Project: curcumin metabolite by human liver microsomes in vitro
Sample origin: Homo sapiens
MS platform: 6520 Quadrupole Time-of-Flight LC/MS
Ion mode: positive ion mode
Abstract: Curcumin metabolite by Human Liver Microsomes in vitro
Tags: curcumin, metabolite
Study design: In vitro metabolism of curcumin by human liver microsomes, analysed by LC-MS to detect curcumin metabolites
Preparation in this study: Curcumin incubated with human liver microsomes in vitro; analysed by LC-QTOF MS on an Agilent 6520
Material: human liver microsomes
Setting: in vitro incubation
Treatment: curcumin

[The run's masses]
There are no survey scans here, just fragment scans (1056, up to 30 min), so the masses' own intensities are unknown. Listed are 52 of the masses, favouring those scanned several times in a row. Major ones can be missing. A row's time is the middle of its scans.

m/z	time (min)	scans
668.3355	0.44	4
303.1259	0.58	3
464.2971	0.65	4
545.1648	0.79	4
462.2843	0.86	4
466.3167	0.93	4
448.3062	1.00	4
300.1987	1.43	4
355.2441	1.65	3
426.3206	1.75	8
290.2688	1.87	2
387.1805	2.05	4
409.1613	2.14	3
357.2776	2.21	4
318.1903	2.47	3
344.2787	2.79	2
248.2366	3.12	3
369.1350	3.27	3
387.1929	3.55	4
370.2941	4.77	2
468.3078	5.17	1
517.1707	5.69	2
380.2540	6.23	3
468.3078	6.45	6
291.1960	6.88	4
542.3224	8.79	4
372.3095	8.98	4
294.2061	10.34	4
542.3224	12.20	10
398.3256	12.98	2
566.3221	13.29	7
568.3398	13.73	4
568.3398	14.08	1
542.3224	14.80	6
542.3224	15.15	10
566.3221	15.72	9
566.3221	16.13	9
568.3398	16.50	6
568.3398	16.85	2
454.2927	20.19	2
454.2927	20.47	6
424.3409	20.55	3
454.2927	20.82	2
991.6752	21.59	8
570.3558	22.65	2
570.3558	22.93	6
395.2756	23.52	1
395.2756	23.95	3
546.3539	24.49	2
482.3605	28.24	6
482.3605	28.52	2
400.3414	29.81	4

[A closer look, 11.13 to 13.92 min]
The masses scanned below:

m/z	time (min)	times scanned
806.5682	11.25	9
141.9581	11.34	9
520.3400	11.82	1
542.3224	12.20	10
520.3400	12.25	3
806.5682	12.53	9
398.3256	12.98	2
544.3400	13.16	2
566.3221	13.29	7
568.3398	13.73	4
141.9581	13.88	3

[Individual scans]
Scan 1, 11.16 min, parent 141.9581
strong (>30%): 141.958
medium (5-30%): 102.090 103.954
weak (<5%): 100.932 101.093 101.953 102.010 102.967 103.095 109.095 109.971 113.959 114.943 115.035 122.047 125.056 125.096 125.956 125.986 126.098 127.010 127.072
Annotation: Likely inorganic or metal-containing ion. A better scan would help confirm this. (p = 0.78)

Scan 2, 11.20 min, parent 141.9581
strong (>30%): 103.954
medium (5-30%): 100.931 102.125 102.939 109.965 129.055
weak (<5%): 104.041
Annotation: Likely inorganic or metal-containing ion. A better scan would help confirm this. (p = 0.78)

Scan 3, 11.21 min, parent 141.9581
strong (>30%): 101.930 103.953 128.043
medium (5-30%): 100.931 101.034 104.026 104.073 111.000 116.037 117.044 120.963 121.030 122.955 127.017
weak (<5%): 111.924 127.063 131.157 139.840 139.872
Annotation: Likely inorganic or metal-containing ion. A better scan would help confirm this. (p = 0.78)

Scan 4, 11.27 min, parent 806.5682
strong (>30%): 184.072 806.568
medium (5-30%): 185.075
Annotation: Ion C46H81NO8P+, likely [M+H]+ of C46H80NO8P; structure open. (p = 0.96) Likely class: Glycerophospholipids.

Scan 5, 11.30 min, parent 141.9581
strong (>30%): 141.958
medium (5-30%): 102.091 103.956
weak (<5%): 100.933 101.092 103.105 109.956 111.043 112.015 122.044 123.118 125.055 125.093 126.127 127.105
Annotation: Likely inorganic or metal-containing ion. A better scan would help confirm this. (p = 0.78)

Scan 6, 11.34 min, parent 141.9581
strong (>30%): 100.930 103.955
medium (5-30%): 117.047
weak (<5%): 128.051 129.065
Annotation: Likely inorganic or metal-containing ion. (p = 0.80)

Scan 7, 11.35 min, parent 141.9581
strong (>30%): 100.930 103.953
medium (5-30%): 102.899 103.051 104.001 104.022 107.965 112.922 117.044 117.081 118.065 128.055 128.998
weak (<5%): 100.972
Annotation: Likely inorganic or metal-containing ion. (p = 0.80)

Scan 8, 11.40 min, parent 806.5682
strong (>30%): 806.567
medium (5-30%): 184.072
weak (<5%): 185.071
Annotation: Ion C46H81NO8P+, likely [M+H]+ of C46H80NO8P; structure open. (p = 0.91)

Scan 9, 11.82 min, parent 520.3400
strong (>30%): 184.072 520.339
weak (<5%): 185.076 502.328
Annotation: Ion C26H51NO7P+, likely [M+H]+ of C26H50NO7P; structure open. (p = 0.97). Likely class: Glycerophospholipids.
Fragment ions:
  502.328 C26H49NO6P+ (loss of H2O)
  520.339 C26H51NO7P+ (precursor)

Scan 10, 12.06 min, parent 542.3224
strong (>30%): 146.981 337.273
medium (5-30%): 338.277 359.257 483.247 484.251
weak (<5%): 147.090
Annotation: Ion C26H50NNaO7P+, likely [M+Na]+ of C26H50NO7P; structure open. (p = 0.98). Likely class: Glycerophospholipids.
Fragment ions:
  146.981 C2H5NaO4P+
  337.273 C21H37O3+
  483.247 C23H41NaO7P+ (loss of C3H9N)

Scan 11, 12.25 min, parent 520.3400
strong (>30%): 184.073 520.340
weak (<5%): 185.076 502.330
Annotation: Likely the lipid LPC 18:2 (C26H50NO7P, [M+H]+). (p = 0.84).
Fragment ions:
  502.330 C26H49NO6P+ (loss of H2O)
  520.340 C26H51NO7P+ (precursor)

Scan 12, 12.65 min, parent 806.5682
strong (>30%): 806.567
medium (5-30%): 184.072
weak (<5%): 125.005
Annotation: Ion C46H81NO8P+, likely [M+H]+ of C46H80NO8P; structure open. A better scan would help confirm this. (p = 0.88)

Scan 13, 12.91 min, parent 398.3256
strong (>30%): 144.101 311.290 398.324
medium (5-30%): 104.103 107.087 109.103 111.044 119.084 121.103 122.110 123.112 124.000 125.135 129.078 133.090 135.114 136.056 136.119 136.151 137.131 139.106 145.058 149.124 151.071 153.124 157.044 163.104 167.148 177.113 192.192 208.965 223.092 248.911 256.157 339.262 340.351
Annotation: Ion formula probably C23H44NO4+. Much of the strong signal is not assigned to this ion.

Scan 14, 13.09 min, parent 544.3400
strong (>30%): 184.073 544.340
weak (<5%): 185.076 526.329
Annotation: A weak lead: LPC 20:4, C28H50NO7P, [M+H]+. (p = 0.53).
Fragment ions:
  526.329 C28H49NO6P+ (loss of H2O)
  544.340 C28H51NO7P+ (precursor)

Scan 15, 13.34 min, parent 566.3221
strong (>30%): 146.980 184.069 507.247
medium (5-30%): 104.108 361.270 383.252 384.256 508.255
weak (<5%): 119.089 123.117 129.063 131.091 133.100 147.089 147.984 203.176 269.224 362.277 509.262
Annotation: Ion C28H50NNaO7P+, likely [M+Na]+ of C28H50NO7P; structure open. (p = 0.90). Likely class: Glycerophospholipids.
Fragment ions:
  104.108 C5H14NO+
  123.117 C9H15+
  146.980 C2H5NaO4P+
  383.252 C23H36NaO3+
  507.247 C25H41NaO7P+ (loss of C3H9N)
  508.255 C25H42NaO7P+•
  509.262 C25H43NaO7P+ (loss of C3H7N)

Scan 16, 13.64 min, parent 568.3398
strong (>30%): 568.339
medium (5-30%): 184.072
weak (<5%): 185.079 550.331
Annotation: Likely the lipid LPC 22:6 (C30H50NO7P, [M+H]+). (p = 0.78).
Fragment ions:
  550.331 C30H49NO6P+ (loss of H2O)
  568.339 C30H51NO7P+ (precursor)

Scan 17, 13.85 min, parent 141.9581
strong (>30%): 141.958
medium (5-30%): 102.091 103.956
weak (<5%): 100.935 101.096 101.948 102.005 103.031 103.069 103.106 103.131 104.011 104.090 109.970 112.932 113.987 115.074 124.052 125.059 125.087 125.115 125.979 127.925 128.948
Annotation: Likely inorganic or metal-containing ion. A better scan would help confirm this. (p = 0.78)

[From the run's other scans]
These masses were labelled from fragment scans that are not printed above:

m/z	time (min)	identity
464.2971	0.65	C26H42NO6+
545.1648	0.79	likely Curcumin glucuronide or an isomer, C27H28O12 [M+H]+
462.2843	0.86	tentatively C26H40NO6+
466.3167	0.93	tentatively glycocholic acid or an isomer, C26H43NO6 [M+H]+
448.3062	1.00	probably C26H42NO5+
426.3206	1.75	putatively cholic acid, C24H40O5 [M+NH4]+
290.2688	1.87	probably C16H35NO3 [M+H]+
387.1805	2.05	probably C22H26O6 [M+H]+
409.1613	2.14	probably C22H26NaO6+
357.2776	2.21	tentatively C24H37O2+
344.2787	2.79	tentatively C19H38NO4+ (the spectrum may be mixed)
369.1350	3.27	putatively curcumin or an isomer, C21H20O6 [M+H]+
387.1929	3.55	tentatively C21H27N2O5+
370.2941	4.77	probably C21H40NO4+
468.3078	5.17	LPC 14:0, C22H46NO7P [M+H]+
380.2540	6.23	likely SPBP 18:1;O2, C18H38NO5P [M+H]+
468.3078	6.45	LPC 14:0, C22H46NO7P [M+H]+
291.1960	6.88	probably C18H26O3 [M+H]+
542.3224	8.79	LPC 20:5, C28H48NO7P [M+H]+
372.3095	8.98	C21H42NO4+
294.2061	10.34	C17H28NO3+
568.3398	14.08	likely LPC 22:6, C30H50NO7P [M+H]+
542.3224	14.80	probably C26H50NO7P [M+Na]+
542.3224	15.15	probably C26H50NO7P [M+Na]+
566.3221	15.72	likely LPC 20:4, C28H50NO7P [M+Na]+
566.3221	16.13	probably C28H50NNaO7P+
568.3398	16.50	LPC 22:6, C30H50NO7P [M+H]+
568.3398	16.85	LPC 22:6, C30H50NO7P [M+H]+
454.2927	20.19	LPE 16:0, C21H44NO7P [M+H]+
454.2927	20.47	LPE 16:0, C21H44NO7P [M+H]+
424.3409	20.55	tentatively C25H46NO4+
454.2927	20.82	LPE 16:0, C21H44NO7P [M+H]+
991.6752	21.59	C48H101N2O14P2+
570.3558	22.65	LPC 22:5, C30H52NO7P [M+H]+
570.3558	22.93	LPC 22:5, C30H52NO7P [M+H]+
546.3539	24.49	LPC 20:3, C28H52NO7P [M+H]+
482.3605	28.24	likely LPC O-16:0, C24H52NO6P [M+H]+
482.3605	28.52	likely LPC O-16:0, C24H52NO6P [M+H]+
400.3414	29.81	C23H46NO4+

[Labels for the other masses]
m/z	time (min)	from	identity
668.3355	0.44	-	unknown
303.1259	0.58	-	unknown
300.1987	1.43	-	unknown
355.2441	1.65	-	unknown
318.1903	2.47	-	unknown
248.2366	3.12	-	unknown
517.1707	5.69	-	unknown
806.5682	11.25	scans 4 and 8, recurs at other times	probably C46H80NO8P [M+H]+ (perhaps background, or a peak's tail)
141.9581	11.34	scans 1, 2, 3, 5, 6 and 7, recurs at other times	probably an inorganic or metal-containing ion (perhaps background, or a peak's tail)
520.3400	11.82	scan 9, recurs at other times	probably C26H50NO7P [M+H]+ (perhaps background, or a peak's tail)
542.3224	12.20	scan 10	probably C26H50NO7P [M+Na]+
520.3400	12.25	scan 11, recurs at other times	likely LPC 18:2, C26H50NO7P [M+H]+ (perhaps background, or a peak's tail)
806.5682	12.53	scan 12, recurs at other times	probably C46H80NO8P [M+H]+ (perhaps background, or a peak's tail)
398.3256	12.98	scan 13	tentatively C23H44NO4+ (the spectrum may be mixed)
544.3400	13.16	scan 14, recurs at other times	tentatively LPC 20:4, C28H50NO7P [M+H]+ (perhaps background, or a peak's tail)
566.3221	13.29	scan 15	probably C28H50NO7P [M+Na]+
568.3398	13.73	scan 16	likely LPC 22:6, C30H50NO7P [M+H]+
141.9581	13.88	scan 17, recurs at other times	probably an inorganic or metal-containing ion (perhaps background, or a peak's tail)
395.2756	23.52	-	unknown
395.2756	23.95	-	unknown